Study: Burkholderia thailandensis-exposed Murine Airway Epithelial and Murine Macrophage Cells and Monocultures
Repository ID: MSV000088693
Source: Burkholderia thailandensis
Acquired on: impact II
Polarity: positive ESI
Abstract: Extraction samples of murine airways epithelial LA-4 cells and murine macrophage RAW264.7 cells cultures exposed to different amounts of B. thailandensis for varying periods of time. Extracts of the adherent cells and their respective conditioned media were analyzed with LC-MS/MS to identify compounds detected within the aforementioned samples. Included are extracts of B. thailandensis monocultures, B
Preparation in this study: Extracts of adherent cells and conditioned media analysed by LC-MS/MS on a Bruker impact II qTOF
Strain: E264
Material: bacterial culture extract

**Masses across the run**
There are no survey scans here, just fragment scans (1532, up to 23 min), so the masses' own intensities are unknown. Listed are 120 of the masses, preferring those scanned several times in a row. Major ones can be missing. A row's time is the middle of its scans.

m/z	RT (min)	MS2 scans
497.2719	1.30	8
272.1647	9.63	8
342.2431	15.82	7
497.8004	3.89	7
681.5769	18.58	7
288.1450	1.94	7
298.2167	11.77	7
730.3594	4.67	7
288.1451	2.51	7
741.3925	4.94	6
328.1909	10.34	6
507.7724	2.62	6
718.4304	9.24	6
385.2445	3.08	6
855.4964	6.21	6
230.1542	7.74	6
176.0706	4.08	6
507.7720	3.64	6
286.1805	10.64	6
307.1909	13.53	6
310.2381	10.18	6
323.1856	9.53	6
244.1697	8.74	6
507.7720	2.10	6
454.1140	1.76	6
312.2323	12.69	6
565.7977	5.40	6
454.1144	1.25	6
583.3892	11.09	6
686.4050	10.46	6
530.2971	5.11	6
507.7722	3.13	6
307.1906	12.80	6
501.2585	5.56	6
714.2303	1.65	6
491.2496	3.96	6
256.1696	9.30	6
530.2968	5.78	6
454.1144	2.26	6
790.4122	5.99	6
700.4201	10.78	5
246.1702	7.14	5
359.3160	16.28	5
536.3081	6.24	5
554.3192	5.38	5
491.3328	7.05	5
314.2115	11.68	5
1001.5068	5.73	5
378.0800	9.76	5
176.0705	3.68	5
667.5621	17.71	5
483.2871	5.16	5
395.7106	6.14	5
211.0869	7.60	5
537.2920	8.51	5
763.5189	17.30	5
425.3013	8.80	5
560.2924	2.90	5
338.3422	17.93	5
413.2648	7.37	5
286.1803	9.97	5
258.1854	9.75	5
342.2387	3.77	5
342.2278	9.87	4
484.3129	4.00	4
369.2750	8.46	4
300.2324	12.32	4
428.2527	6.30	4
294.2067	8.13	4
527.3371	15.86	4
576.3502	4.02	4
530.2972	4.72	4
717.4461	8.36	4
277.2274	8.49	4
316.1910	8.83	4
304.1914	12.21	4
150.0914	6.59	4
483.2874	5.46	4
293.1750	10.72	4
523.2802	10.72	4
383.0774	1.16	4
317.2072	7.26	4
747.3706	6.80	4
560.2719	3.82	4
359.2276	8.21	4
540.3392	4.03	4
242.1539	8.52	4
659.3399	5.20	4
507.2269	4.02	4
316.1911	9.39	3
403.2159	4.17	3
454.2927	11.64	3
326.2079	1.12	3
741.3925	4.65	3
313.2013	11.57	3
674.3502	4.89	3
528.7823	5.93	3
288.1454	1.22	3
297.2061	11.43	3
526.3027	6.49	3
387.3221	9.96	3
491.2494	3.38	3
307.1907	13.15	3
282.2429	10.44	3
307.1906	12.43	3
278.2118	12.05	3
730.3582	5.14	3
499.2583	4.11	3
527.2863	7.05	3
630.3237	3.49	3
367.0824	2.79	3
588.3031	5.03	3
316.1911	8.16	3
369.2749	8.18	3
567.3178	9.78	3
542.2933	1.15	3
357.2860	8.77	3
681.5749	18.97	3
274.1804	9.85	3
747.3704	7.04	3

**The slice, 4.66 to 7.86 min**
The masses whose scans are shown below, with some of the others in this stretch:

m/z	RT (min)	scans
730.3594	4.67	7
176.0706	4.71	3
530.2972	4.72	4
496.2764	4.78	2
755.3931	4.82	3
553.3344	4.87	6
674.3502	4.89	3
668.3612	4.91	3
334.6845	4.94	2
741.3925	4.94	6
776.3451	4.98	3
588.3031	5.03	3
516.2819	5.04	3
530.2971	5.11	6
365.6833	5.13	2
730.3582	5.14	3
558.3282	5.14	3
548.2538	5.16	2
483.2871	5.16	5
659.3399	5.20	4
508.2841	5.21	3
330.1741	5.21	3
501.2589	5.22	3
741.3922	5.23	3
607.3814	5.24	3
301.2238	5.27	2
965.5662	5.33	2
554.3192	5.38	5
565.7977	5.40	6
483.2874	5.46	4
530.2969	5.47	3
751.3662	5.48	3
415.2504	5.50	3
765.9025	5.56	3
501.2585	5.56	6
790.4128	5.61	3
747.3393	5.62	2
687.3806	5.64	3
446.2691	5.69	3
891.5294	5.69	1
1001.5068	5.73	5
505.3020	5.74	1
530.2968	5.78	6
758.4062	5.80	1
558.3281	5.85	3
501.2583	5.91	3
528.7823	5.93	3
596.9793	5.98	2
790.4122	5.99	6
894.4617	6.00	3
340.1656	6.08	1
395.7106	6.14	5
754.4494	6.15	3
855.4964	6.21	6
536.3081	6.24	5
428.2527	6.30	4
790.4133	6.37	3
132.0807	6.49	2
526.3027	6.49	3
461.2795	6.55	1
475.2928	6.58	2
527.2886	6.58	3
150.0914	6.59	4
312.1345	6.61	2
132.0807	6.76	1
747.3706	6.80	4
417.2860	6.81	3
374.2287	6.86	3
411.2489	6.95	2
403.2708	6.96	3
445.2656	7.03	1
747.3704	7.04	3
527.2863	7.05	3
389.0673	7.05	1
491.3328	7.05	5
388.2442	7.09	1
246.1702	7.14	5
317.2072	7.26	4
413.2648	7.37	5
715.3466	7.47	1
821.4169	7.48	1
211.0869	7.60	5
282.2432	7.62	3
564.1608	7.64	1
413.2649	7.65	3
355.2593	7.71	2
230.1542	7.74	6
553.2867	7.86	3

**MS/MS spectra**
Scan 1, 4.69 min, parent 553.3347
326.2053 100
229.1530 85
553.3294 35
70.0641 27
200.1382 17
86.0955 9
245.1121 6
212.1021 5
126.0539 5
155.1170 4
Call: [M+H]+ of C26H44N6O7; a weak lead is CCC(C)C(NC(=O)C(N)CC(N)=O)C(=O)N1CCCC1C(=O)N1CCCC1C(=O)NC(CC(C)C)C(=O)O or something close to it. A better scan would help confirm this.
Assigned peaks: m/z 86.0955 C5H12N+; m/z 155.1170 C8H15N2O+; m/z 212.1021 C9H14N3O3+; m/z 553.3294 C26H45N6O7+ precursor

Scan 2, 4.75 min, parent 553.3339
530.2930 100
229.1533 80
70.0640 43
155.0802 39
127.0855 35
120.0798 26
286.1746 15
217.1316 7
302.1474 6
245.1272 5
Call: The ion is C26H45N6O7+. Likely class: Polypeptides. A better scan would help confirm this.
Assigned peaks: m/z 120.0798 C8H10N+; m/z 155.0802 C5H9N5O+•; m/z 286.1746 C11H22N6O3+•

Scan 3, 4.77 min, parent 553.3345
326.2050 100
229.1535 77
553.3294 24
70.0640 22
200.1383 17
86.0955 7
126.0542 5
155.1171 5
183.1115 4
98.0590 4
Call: [M+H]+ of C26H44N6O7; a weak lead is CCC(C)C(NC(=O)C(N)CC(N)=O)C(=O)N1CCCC1C(=O)N1CCCC1C(=O)NC(CC(C)C)C(=O)O or something close to it. A better scan would help confirm this.
Assigned peaks: m/z 86.0955 C5H12N+; m/z 126.0542 C6H8NO2+; m/z 155.1171 C8H15N2O+; m/z 553.3294 C26H45N6O7+ precursor

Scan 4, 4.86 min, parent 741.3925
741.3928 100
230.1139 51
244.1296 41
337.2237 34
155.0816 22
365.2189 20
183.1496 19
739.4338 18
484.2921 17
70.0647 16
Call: [M+H]+ of C36H52N8O9; a weak lead is CCC(C)C(NC(=O)C1CCCN1C(=O)CNC(=O)C1CCCN1C(=O)C(N)Cc1ccccc1)C(=O)N1CCCC1C(=O)NC(CC(N)=O)C(=O)O or something close to it.
Assigned peaks: m/z 70.0647 C4H8N+; m/z 155.0816 C7H11N2O2+; m/z 183.1496 C10H19N2O+; m/z 337.2237 C17H29N4O3+; m/z 484.2921 C26H38N5O4+; m/z 741.3928 C36H53N8O9+ precursor
Structure candidates for C36H52N8O9 [M+H]+, most likely first: CCC(C)C(NC(=O)C1CCCN1C(=O)CNC(=O)C1CCCN1C(=O)C(N)Cc1ccccc1)C(=O)N1CCCC1C(=O)NC(CC(N)=O)C(=O)O 0.15; other 0.85

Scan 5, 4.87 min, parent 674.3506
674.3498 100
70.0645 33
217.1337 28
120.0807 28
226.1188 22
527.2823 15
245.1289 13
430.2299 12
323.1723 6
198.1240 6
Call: Likely CC(C)C(NC(=O)C(CO)NC(=O)C(CCC(N)=O)NC(=O)C1CCCN1C(=O)C1CCCN1C(=O)C(N)Cc1ccccc1)C(=O)O or a close isomer (C32H47N7O9, [M+H]+).
Assigned peaks: m/z 70.0645 C4H8N+; m/z 120.0807 C8H10N+; m/z 198.1240 C9H16N3O2+; m/z 217.1337 C13H17N2O+; m/z 226.1188 C10H16N3O3+; m/z 245.1289 C14H17N2O2+; m/z 323.1723 C15H23N4O4+; m/z 430.2299 C18H32N5O7+; m/z 527.2823 C23H39N6O8+ (C9H9NO lost); m/z 674.3498 C32H48N7O9+ precursor

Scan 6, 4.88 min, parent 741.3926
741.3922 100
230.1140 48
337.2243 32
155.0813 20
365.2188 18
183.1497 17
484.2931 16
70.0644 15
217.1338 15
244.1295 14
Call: Ion C36H53N8O9+, likely [M+H]+ of C36H52N8O9; structure open.
Assigned peaks: m/z 70.0644 C4H8N+; m/z 155.0813 C7H11N2O2+; m/z 183.1497 C10H19N2O+; m/z 217.1338 C13H17N2O+; m/z 244.1295 C10H18N3O4+; m/z 337.2243 C17H29N4O3+; m/z 741.3922 C36H53N8O9+ precursor
Structure candidates for C36H52N8O9 [M+H]+, most likely first: CCC(C)C(NC(=O)C1CCCN1C(=O)CNC(=O)C1CCCN1C(=O)C(N)Cc1ccccc1)C(=O)N1CCCC1C(=O)NC(CC(N)=O)C(=O)O 0.47; other 0.53

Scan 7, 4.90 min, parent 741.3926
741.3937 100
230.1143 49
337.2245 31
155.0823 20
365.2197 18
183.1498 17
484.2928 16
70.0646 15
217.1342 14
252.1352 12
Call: Ion C36H53N8O9+, likely [M+H]+ of C36H52N8O9; structure open.
Assigned peaks: m/z 70.0646 C4H8N+; m/z 155.0823 C7H11N2O2+; m/z 183.1498 C10H19N2O+; m/z 217.1342 C13H17N2O+; m/z 337.2245 C19H31NO4+•; m/z 365.2197 C19H25N8+; m/z 484.2928 C26H38N5O4+; m/z 741.3937 C36H53N8O9+ precursor
Structure candidates for C36H52N8O9 [M+H]+, most likely first: CCC(C)C(NC(=O)C1CCCN1C(=O)CNC(=O)C1CCCN1C(=O)C(N)Cc1ccccc1)C(=O)N1CCCC1C(=O)NC(CC(N)=O)C(=O)O 0.47; other 0.53

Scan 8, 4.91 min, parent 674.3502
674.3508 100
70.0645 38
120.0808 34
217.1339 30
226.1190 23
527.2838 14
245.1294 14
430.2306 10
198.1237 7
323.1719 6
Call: Likely CC(C)C(NC(=O)C(CO)NC(=O)C(CCC(N)=O)NC(=O)C1CCCN1C(=O)C1CCCN1C(=O)C(N)Cc1ccccc1)C(=O)O or a close isomer (C32H47N7O9, [M+H]+).
Assigned peaks: m/z 70.0645 C4H8N+; m/z 120.0808 C8H10N+; m/z 198.1237 C9H16N3O2+; m/z 217.1339 C13H17N2O+; m/z 226.1190 C10H16N3O3+; m/z 245.1294 C14H17N2O2+; m/z 323.1719 C15H23N4O4+; m/z 430.2306 C18H32N5O7+; m/z 674.3508 C32H48N7O9+ precursor

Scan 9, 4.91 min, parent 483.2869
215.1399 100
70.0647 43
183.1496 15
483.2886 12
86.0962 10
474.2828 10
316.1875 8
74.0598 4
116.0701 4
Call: By mass alone: 86.0962 C5H12N+, 70.0647 C4H8N+. Often a marker: 70.0647 (proline immonium); isomers are possible.

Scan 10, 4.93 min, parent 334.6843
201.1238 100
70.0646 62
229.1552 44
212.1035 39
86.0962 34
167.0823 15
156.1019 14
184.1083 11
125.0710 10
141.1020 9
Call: By mass alone: 125.0710 C6H9N2O+, 86.0962 C5H12N+. Often a marker: 86.0962 (leucine or isoleucine immonium); isomers are possible.

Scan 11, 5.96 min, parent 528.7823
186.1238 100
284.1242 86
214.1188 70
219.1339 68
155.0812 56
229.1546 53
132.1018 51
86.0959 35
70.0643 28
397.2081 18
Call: By mass alone: 155.0812 C7H11N2O2+, 132.1018 C6H14NO2+.

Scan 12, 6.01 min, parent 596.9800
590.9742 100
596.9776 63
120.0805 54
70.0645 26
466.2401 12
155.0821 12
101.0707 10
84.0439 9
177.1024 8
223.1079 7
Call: By mass alone: 120.0805 C8H10N+, 101.0707 C4H9N2O+, 84.0439 C4H6NO+. Often a marker: 120.0805 (phenylalanine immonium); isomers are possible.

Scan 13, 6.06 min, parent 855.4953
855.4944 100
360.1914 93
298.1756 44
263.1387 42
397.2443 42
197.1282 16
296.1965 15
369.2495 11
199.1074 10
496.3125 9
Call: [M+H]+ of C43H66N8O10; a weak lead is CC(C)C(NC(=O)C(NC(=O)C1CCCN1C(=O)C(N)C(C)O)C(C)C)C(=O)NC(C(=O)N1CCCC1C(=O)N1CCCC1C(=O)NC(Cc1ccccc1)C(=O)O)C(C)C or something close to it.
Assigned peaks: m/z 197.1282 C10H17N2O2+; m/z 199.1074 C9H15N2O3+; m/z 263.1387 C14H19N2O3+; m/z 296.1965 C15H26N3O3+; m/z 298.1756 C14H24N3O4+; m/z 360.1914 C19H26N3O4+; m/z 369.2495 C18H33N4O4+; m/z 855.4944 C43H67N8O10+ precursor

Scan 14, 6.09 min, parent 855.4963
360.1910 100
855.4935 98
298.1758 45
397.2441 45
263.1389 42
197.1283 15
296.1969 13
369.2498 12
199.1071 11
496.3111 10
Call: [M+H]+ of C43H66N8O10; a weak lead is CC(C)C(NC(=O)C(NC(=O)C1CCCN1C(=O)C(N)C(C)O)C(C)C)C(=O)NC(C(=O)N1CCCC1C(=O)N1CCCC1C(=O)NC(Cc1ccccc1)C(=O)O)C(C)C or something close to it. Likely class: Polypeptides.
Assigned peaks: m/z 197.1283 C10H17N2O2+; m/z 199.1071 C9H15N2O3+; m/z 263.1389 C14H19N2O3+; m/z 296.1969 C15H26N3O3+; m/z 298.1758 C14H24N3O4+; m/z 360.1910 C19H26N3O4+; m/z 369.2498 C18H33N4O4+; m/z 496.3111 C23H46NO10+; m/z 855.4935 C43H67N8O10+ precursor

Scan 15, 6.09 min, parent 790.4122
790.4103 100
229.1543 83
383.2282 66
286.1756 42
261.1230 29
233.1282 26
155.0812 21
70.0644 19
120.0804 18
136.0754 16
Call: Likely CCC(C)C(NC(=O)C1CCCN1C(=O)CNC(=O)C1CCCN1C(=O)C(Cc1ccccc1)NC(=O)C1CCCN1C(=O)C(N)Cc1ccc(O)cc1)C(=O)O or a close isomer (C41H55N7O9, [M+H]+).
Assigned peaks: m/z 70.0644 C4H8N+; m/z 120.0804 C8H10N+; m/z 136.0754 C8H10NO+; m/z 155.0812 C7H11N2O2+; m/z 229.1543 C11H21N2O3+; m/z 233.1282 C13H17N2O2+; m/z 261.1230 C14H17N2O3+; m/z 286.1756 C13H24N3O4+; m/z 790.4103 C41H56N7O9+ precursor

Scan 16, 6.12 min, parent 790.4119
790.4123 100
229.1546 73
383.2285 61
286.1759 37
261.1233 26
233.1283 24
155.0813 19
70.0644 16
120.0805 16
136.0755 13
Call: Likely CCC(C)C(NC(=O)C1CCCN1C(=O)CNC(=O)C1CCCN1C(=O)C(Cc1ccccc1)NC(=O)C1CCCN1C(=O)C(N)Cc1ccc(O)cc1)C(=O)O or a close isomer (C41H55N7O9, [M+H]+).
Assigned peaks: m/z 70.0644 C4H8N+; m/z 120.0805 C8H10N+; m/z 136.0755 C8H10NO+; m/z 155.0813 C7H11N2O2+; m/z 229.1546 C11H21N2O3+; m/z 233.1283 C13H17N2O2+; m/z 261.1233 C14H17N2O3+; m/z 286.1759 C13H24N3O4+; m/z 790.4123 C41H56N7O9+ precursor

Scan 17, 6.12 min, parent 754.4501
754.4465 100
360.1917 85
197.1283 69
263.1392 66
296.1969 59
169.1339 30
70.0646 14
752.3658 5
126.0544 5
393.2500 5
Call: Ion C39H60N7O8+, likely [M+H]+ of C39H59N7O8; structure open.
Assigned peaks: m/z 70.0646 C4H8N+; m/z 126.0544 C6H8NO2+; m/z 169.1339 C9H17N2O+; m/z 197.1283 C10H17N2O2+; m/z 263.1392 C14H19N2O3+; m/z 296.1969 C15H26N3O3+; m/z 360.1917 C19H26N3O4+; m/z 393.2500 C20H33N4O4+; m/z 754.4465 C39H60N7O8+ precursor
Structure candidates for C39H59N7O8 [M+H]+, most likely first: CC(C)C(N)C(=O)N1CCCC1C(=O)NC(C(=O)NC(C(=O)N1CCCC1C(=O)N1CCCC1C(=O)NC(Cc1ccccc1)C(=O)O)C(C)C)C(C)C (in silico) 0.12; other 0.88

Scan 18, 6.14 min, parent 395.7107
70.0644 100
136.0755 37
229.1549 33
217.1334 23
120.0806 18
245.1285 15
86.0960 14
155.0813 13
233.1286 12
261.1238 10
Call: By mass alone: 155.0813 C7H11N2O2+, 136.0755 C8H10NO+, 120.0806 C8H10N+, 86.0960 C5H12N+. Often a marker: 136.0755 (tyrosine immonium), 120.0806 (phenylalanine immonium); isomers are possible.

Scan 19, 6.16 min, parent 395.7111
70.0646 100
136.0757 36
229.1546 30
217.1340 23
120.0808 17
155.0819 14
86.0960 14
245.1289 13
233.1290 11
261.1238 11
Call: By mass alone: 155.0819 C7H11N2O2+, 136.0757 C8H10NO+, 120.0808 C8H10N+, 86.0960 C5H12N+. Often a marker: 136.0757 (tyrosine immonium), 120.0808 (phenylalanine immonium); isomers are possible.

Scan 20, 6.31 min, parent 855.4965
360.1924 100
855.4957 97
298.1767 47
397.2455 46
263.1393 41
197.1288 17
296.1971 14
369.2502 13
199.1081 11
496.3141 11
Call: [M+H]+ of C43H66N8O10; a weak lead is CC(C)C(NC(=O)C(NC(=O)C1CCCN1C(=O)C(N)C(C)O)C(C)C)C(=O)NC(C(=O)N1CCCC1C(=O)N1CCCC1C(=O)NC(Cc1ccccc1)C(=O)O)C(C)C or something close to it.
Assigned peaks: m/z 197.1288 C10H17N2O2+; m/z 199.1081 C9H15N2O3+; m/z 263.1393 C14H19N2O3+; m/z 296.1971 C15H26N3O3+; m/z 855.4957 C43H67N8O10+ precursor

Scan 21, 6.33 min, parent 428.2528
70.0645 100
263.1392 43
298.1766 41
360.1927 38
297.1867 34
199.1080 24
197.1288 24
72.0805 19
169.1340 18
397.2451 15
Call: By mass alone: 169.1340 C9H17N2O+, 72.0805 C4H10N+.

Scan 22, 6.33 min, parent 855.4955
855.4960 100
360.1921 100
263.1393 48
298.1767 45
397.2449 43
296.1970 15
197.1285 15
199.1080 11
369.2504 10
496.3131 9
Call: [M+H]+ of C43H66N8O10; a weak lead is CC(C)C(NC(=O)C(NC(=O)C1CCCN1C(=O)C(N)C(C)O)C(C)C)C(=O)NC(C(=O)N1CCCC1C(=O)N1CCCC1C(=O)NC(Cc1ccccc1)C(=O)O)C(C)C or something close to it.
Assigned peaks: m/z 197.1285 C10H17N2O2+; m/z 199.1080 C9H15N2O3+; m/z 263.1393 C14H19N2O3+; m/z 296.1970 C15H26N3O3+; m/z 855.4960 C43H67N8O10+ precursor

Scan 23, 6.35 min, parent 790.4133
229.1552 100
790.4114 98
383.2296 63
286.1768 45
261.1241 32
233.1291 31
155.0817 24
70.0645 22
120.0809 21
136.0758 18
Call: Likely CCC(C)C(NC(=O)C1CCCN1C(=O)CNC(=O)C1CCCN1C(=O)C(Cc1ccccc1)NC(=O)C1CCCN1C(=O)C(N)Cc1ccc(O)cc1)C(=O)O or a close isomer (C41H55N7O9, [M+H]+).
Assigned peaks: m/z 70.0645 C4H8N+; m/z 120.0809 C8H10N+; m/z 136.0758 C8H10NO+; m/z 155.0817 C7H11N2O2+; m/z 229.1552 C11H21N2O3+; m/z 233.1291 C13H17N2O2+; m/z 261.1241 C14H17N2O3+; m/z 383.2296 C18H31N4O5+; m/z 790.4114 C41H56N7O9+ precursor

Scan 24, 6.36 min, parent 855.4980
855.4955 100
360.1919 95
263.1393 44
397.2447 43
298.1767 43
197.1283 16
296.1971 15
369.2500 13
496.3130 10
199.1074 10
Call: [M+H]+ of C43H66N8O10; a weak lead is CC(C)C(NC(=O)C(NC(=O)C1CCCN1C(=O)C(N)C(C)O)C(C)C)C(=O)NC(C(=O)N1CCCC1C(=O)N1CCCC1C(=O)NC(Cc1ccccc1)C(=O)O)C(C)C or something close to it. Likely class: Polypeptides.
Assigned peaks: m/z 197.1283 C10H17N2O2+; m/z 199.1074 C9H15N2O3+; m/z 263.1393 C14H19N2O3+; m/z 296.1971 C15H26N3O3+; m/z 360.1919 C19H26N3O4+; m/z 397.2447 C19H33N4O5+; m/z 855.4955 C43H67N8O10+ precursor

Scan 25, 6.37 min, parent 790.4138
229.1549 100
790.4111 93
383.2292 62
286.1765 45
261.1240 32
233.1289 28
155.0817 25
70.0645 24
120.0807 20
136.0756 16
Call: Likely CCC(C)C(NC(=O)C1CCCN1C(=O)CNC(=O)C1CCCN1C(=O)C(Cc1ccccc1)NC(=O)C1CCCN1C(=O)C(N)Cc1ccc(O)cc1)C(=O)O or a close isomer (C41H55N7O9, [M+H]+).
Assigned peaks: m/z 70.0645 C4H8N+; m/z 120.0807 C8H10N+; m/z 136.0756 C8H10NO+; m/z 155.0817 C7H11N2O2+; m/z 229.1549 C11H21N2O3+; m/z 233.1289 C13H17N2O2+; m/z 261.1240 C14H17N2O3+; m/z 383.2292 C18H31N4O5+; m/z 790.4111 C41H56N7O9+ precursor

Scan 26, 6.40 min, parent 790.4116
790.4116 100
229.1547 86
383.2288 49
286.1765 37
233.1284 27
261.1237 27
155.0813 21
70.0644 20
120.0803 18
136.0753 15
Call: Likely CCC(C)C(NC(=O)C1CCCN1C(=O)CNC(=O)C1CCCN1C(=O)C(Cc1ccccc1)NC(=O)C1CCCN1C(=O)C(N)Cc1ccc(O)cc1)C(=O)O or a close isomer (C41H55N7O9, [M+H]+).
Assigned peaks: m/z 70.0644 C4H8N+; m/z 120.0803 C8H10N+; m/z 136.0753 C8H10NO+; m/z 155.0813 C7H11N2O2+; m/z 229.1547 C11H21N2O3+; m/z 233.1284 C13H17N2O2+; m/z 261.1237 C14H17N2O3+; m/z 383.2288 C18H31N4O5+; m/z 790.4116 C41H56N7O9+ precursor

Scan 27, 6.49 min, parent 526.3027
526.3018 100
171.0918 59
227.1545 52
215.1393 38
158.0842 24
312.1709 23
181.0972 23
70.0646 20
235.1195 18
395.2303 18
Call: Tentative composition C28H40N5O5+.
Assigned peaks: m/z 70.0646 C4H8N+; m/z 158.0842 C10H10N2+•; m/z 171.0918 C11H11N2+; m/z 181.0972 C9H13N2O2+; m/z 215.1393 C10H19N2O3+; m/z 227.1545 C15H19N2+; m/z 235.1195 C11H15N4O2+; m/z 312.1709 C18H22N3O2+; m/z 526.3018 C28H40N5O5+ precursor
Structure candidates for C28H39N5O5 [M+H]+, most likely first: CC(C)CC1NC(C(=O)NCC(=O)N2CCCC2C(=O)NC(C(=O)O)C(C)C)Cc2c[nH]c3cccc1c23 (in silico) 0.11; other 0.89

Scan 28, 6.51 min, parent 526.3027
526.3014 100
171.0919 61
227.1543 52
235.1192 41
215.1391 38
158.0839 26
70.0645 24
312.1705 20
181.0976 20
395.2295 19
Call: By mass alone: 171.0919 C11H11N2+. Tentative formulas, best first: C28H40N5O5+, score 0.18.

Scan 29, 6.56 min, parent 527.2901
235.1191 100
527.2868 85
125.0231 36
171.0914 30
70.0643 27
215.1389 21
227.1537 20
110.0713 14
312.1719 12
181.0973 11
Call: By mass alone: 171.0914 C11H11N2+, 125.0231 C6H5O3+, 110.0713 C5H8N3+. Tentative formulas, best first: C25H43N4O6S+, score 0.20.

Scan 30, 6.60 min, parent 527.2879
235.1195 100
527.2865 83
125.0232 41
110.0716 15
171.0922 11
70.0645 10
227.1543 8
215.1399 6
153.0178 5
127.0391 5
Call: By mass alone: 125.0232 C6H5O3+, 110.0716 C5H8N3+. Often a marker: 110.0716 (histidine immonium); isomers are possible.

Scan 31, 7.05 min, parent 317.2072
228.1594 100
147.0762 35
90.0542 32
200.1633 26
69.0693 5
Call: Ion C15H29N2O5+, likely [M+H]+ of C15H28N2O5; structure open.
Assigned peaks: m/z 69.0693 C5H9+; m/z 90.0542 C3H8NO2+; m/z 147.0762 C5H11N2O3+ (C10H18O2 lost); m/z 228.1594 C12H22NO3+ (C3H7NO2 lost)

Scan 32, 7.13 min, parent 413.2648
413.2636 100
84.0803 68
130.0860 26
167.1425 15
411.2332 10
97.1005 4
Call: Tentative composition C21H37N2O6+.
Assigned peaks: m/z 84.0803 C5H10N+; m/z 97.1005 C7H13+; m/z 130.0860 C6H12NO2+; m/z 167.1425 C11H19O+; m/z 413.2636 C21H37N2O6+ precursor

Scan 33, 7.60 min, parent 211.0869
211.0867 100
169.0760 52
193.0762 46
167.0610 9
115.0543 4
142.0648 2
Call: Likely 1-acetyl beta carboline, CC(=O)c1nccc2c1[nH]c1ccccc12 (C13H10N2O, [M+H]+).
Assigned peaks: m/z 115.0543 C9H7+ (C4H4N2O lost); m/z 142.0648 C10H8N+ (C3H3NO lost); m/z 167.0610 C11H7N2+ (C2H4O lost); m/z 169.0760 C11H9N2+ (C2H2O lost); m/z 193.0762 C13H9N2+ (H2O lost); m/z 211.0867 C13H11N2O+ precursor
Structure candidates for C13H10N2O [M+H]+, most likely first: 1-acetyl beta carboline, CC(=O)c1nccc2c1[nH]c1ccccc12 0.74; 1-(3H-benzo[e]benzimidazol-2-yl)ethanone, CC(=O)c1nc2c(ccc3ccccc32)[nH]1 0.05; other 0.21

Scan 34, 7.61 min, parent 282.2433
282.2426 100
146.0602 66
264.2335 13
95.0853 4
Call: The ion is C17H32NO2+. A better scan would help confirm this.

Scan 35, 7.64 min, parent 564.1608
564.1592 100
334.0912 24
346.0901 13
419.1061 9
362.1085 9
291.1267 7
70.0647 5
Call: By mass alone: 70.0647 C4H8N+. Often a marker: 70.0647 (proline immonium); isomers are possible. Tentative formulas, best first: C19H36NO14P2+, score 0.19.

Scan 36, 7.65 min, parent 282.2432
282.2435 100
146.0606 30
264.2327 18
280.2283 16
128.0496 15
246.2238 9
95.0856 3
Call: The ion is C17H32NO2+.

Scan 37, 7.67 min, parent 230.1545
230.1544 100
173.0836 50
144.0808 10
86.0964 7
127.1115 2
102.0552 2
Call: [M+H]+ of C15H19NO; best candidate, uncertain: 3-Methyl-2-pentyl-1H-quinolin-4-one, CCCCCc1[nH]c2ccccc2c(=O)c1C. Likely class: Quinolines and derivatives.
Assigned peaks: m/z 86.0964 C5H12N+ (C10H8O lost); m/z 127.1115 C8H15O+ (C7H5N lost); m/z 144.0808 C10H10N+ (C5H10O lost); m/z 173.0836 C11H11NO+•; m/z 230.1544 C15H20NO+ precursor
Structure candidates for C15H19NO [M+H]+, most likely first: 3-Methyl-2-pentyl-1H-quinolin-4-one, CCCCCc1[nH]c2ccccc2c(=O)c1C 0.60; 1-Methyl-2-pentyl-4(1H)-quinolinone, CCCCCc1cc(=O)c2ccccc2n1C 0.04; 2-methyl-3-pentyl-1H-quinolin-4-one, CCCCCc1c(C)[nH]c2ccccc2c1=O 0.04; other 0.32

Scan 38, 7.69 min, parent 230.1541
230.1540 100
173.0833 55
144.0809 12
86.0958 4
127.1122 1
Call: Ion C15H20NO+, likely [M+H]+ of C15H19NO; structure open.
Assigned peaks: m/z 86.0958 C5H12N+ (C10H8O lost); m/z 144.0809 C10H10N+ (C5H10O lost); m/z 173.0833 C11H11NO+•; m/z 230.1540 C15H20NO+ precursor
Structure candidates for C15H19NO [M+H]+, most likely first: 2,2-dimethyl-1-(2-methylquinolin-4-yl)propan-1-ol, Cc1cc(C(O)C(C)(C)C)c2ccccc2n1 0.09; 3-Methyl-2-pentyl-1H-quinolin-4-one, CCCCCc1[nH]c2ccccc2c(=O)c1C 0.06; 2-methyl-3-pentyl-1H-quinolin-4-one, CCCCCc1c(C)[nH]c2ccccc2c1=O 0.03; other 0.82

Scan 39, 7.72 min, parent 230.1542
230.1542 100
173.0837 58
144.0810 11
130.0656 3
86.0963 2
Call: Ion C15H20NO+, likely [M+H]+ of C15H19NO; structure open.
Assigned peaks: m/z 130.0656 C9H8N+ (C6H12O lost); m/z 144.0810 C10H10N+ (C5H10O lost); m/z 173.0837 C11H11NO+•; m/z 230.1542 C15H20NO+ precursor
Structure candidates for C15H19NO [M+H]+, most likely first: 2,2-dimethyl-1-(2-methylquinolin-4-yl)propan-1-ol, Cc1cc(C(O)C(C)(C)C)c2ccccc2n1 0.09; 3-Methyl-2-pentyl-1H-quinolin-4-one, CCCCCc1[nH]c2ccccc2c(=O)c1C 0.06; 2-methyl-3-pentyl-1H-quinolin-4-one, CCCCCc1c(C)[nH]c2ccccc2c1=O 0.03; other 0.82

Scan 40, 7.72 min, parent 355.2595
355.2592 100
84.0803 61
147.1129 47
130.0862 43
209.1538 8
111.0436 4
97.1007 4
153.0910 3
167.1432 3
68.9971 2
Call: Ion C19H35N2O4+, likely [M+H]+ of C19H34N2O4; structure open.
Assigned peaks: m/z 84.0803 C5H10N+; m/z 97.1007 C7H13+; m/z 111.0436 C6H7O2+; m/z 130.0862 C6H12NO2+; m/z 147.1129 C6H15N2O2+; m/z 153.0910 C9H13O2+; m/z 167.1432 C11H19O+ (C8H16N2O3 lost); m/z 209.1538 C13H21O2+ (C6H14N2O2 lost); m/z 355.2592 C19H35N2O4+ precursor

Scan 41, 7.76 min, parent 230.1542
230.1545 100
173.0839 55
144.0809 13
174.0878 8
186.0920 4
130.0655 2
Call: [M+H]+ of C15H19NO; best candidate, uncertain: 3-Methyl-2-pentyl-1H-quinolin-4-one, CCCCCc1[nH]c2ccccc2c(=O)c1C.
Assigned peaks: m/z 130.0655 C9H8N+ (C6H12O lost); m/z 144.0809 C10H10N+ (C5H10O lost); m/z 173.0839 C11H11NO+•; m/z 186.0920 C12H12NO+ (C3H8 lost); m/z 230.1545 C15H20NO+ precursor
Structure candidates for C15H19NO [M+H]+, most likely first: 3-Methyl-2-pentyl-1H-quinolin-4-one, CCCCCc1[nH]c2ccccc2c(=O)c1C 0.61; 1-Methyl-2-pentyl-4(1H)-quinolinone, CCCCCc1cc(=O)c2ccccc2n1C 0.04; 2-methyl-3-pentyl-1H-quinolin-4-one, CCCCCc1c(C)[nH]c2ccccc2c1=O 0.04; other 0.31

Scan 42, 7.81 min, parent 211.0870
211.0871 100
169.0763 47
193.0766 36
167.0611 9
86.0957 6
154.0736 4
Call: [M+H]+ of C13H10N2O; best candidate, uncertain: 1-acetyl beta carboline, CC(=O)c1nccc2c1[nH]c1ccccc12.
Assigned peaks: m/z 167.0611 C11H7N2+ (C2H4O lost); m/z 169.0763 C11H9N2+ (C2H2O lost); m/z 193.0766 C13H9N2+ (H2O lost); m/z 211.0871 C13H11N2O+ precursor
Structure candidates for C13H10N2O [M+H]+, most likely first: 1-acetyl beta carboline, CC(=O)c1nccc2c1[nH]c1ccccc12 0.57; 1-(9H-pyrido[3,4-b]indol-3-yl)ethanone, CC(=O)c1cc2c(cn1)[nH]c1ccccc12 0.04; other 0.39

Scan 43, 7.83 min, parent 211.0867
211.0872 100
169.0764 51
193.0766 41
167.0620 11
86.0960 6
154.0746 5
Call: [M+H]+ of C13H10N2O; best candidate, uncertain: 1-acetyl beta carboline, CC(=O)c1nccc2c1[nH]c1ccccc12.
Assigned peaks: m/z 169.0764 C11H9N2+ (C2H2O lost); m/z 193.0766 C13H9N2+ (H2O lost); m/z 211.0872 C13H11N2O+ precursor
Structure candidates for C13H10N2O [M+H]+, most likely first: 1-acetyl beta carboline, CC(=O)c1nccc2c1[nH]c1ccccc12 0.57; 1-(9H-pyrido[3,4-b]indol-3-yl)ethanone, CC(=O)c1cc2c(cn1)[nH]c1ccccc12 0.04; other 0.39

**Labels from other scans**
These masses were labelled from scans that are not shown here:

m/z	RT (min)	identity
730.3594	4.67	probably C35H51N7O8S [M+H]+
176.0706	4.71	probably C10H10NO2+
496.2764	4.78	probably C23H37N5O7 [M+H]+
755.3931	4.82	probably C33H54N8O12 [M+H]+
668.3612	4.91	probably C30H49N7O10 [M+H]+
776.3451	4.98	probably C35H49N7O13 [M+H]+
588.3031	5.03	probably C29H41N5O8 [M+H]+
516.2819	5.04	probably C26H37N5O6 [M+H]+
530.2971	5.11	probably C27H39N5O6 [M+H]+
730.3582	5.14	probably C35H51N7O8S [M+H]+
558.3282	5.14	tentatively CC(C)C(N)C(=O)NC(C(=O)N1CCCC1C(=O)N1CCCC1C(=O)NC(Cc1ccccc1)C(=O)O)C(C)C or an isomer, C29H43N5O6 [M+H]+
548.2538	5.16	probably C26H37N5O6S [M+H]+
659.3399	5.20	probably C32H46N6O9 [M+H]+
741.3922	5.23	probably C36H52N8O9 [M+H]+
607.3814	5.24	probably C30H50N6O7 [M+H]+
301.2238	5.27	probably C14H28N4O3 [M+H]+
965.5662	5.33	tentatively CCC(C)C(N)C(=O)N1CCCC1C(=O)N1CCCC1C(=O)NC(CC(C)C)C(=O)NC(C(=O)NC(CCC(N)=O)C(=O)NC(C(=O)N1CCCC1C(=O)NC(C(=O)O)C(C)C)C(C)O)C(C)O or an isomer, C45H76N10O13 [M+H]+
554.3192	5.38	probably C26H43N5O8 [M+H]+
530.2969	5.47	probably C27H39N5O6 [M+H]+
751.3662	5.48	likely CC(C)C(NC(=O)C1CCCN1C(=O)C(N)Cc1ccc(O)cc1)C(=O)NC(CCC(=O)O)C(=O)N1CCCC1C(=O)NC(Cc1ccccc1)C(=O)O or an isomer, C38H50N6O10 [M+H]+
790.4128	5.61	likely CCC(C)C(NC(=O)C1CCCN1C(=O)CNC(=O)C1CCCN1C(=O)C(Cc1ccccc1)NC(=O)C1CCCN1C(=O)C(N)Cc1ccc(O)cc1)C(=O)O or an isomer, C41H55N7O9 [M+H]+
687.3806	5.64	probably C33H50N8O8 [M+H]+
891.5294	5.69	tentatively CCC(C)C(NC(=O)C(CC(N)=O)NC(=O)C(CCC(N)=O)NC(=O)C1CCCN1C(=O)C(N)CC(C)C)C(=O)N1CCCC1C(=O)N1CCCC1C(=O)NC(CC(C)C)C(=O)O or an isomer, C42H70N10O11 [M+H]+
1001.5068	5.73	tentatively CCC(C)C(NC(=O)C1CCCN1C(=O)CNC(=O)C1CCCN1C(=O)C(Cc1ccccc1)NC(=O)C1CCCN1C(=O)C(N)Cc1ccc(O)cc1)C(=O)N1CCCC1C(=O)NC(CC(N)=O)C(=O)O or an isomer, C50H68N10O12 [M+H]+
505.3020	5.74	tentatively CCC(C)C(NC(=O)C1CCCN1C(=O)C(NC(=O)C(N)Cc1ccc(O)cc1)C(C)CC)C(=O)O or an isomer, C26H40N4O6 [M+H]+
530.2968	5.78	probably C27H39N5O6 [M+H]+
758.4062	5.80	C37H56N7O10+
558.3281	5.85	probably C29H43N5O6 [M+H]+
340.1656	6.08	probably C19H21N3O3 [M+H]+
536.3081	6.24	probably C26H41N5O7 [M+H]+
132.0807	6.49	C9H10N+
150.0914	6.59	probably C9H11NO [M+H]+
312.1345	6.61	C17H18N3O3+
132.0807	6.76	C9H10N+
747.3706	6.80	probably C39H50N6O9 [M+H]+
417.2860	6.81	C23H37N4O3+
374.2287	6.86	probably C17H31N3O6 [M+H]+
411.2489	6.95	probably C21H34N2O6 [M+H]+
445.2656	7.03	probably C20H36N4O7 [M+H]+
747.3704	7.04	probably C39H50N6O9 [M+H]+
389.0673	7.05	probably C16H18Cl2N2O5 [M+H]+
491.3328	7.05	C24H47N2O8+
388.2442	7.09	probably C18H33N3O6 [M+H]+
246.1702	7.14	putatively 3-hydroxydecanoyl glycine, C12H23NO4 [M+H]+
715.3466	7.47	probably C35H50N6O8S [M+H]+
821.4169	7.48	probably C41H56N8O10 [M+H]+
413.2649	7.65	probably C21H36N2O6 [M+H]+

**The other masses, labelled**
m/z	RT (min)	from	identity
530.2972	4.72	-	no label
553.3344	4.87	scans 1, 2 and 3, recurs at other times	tentatively CCC(C)C(NC(=O)C(N)CC(N)=O)C(=O)N1CCCC1C(=O)N1CCCC1C(=O)NC(CC(C)C)C(=O)O or an isomer, C26H44N6O7 [M+H]+ (perhaps background, or a peak's tail)
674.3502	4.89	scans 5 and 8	likely CC(C)C(NC(=O)C(CO)NC(=O)C(CCC(N)=O)NC(=O)C1CCCN1C(=O)C1CCCN1C(=O)C(N)Cc1ccccc1)C(=O)O or an isomer, C32H47N7O9 [M+H]+
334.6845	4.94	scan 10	no label
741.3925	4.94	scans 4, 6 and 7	tentatively CCC(C)C(NC(=O)C1CCCN1C(=O)CNC(=O)C1CCCN1C(=O)C(N)Cc1ccccc1)C(=O)N1CCCC1C(=O)NC(CC(N)=O)C(=O)O or an isomer, C36H52N8O9 [M+H]+
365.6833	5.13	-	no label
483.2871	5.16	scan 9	no label
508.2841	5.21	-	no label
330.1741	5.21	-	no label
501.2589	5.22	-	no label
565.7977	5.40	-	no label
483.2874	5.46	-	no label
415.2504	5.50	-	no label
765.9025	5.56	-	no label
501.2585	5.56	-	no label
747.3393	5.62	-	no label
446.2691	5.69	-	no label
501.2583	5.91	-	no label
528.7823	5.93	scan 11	no label
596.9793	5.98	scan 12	no label
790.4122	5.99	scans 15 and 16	likely CCC(C)C(NC(=O)C1CCCN1C(=O)CNC(=O)C1CCCN1C(=O)C(Cc1ccccc1)NC(=O)C1CCCN1C(=O)C(N)Cc1ccc(O)cc1)C(=O)O or an isomer, C41H55N7O9 [M+H]+
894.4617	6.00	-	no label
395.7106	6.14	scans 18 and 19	no label
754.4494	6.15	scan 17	probably C39H59N7O8 [M+H]+
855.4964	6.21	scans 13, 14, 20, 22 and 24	tentatively CC(C)C(NC(=O)C(NC(=O)C1CCCN1C(=O)C(N)C(C)O)C(C)C)C(=O)NC(C(=O)N1CCCC1C(=O)N1CCCC1C(=O)NC(Cc1ccccc1)C(=O)O)C(C)C or an isomer, C43H66N8O10 [M+H]+
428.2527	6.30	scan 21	no label
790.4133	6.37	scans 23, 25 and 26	likely CCC(C)C(NC(=O)C1CCCN1C(=O)CNC(=O)C1CCCN1C(=O)C(Cc1ccccc1)NC(=O)C1CCCN1C(=O)C(N)Cc1ccc(O)cc1)C(=O)O or an isomer, C41H55N7O9 [M+H]+
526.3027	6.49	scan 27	tentatively C28H40N5O5+
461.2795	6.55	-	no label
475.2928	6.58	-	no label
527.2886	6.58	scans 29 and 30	no label
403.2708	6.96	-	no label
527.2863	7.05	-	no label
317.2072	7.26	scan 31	probably C15H28N2O5 [M+H]+
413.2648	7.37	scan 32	tentatively C21H37N2O6+
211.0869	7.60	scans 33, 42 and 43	likely 1-acetyl beta carboline, C13H10N2O [M+H]+
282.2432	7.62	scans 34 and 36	probably C17H32NO2+
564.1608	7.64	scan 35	no label
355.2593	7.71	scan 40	probably C19H34N2O4 [M+H]+
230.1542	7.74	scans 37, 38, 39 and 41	tentatively 3-Methyl-2-pentyl-1H-quinolin-4-one, C15H19NO [M+H]+
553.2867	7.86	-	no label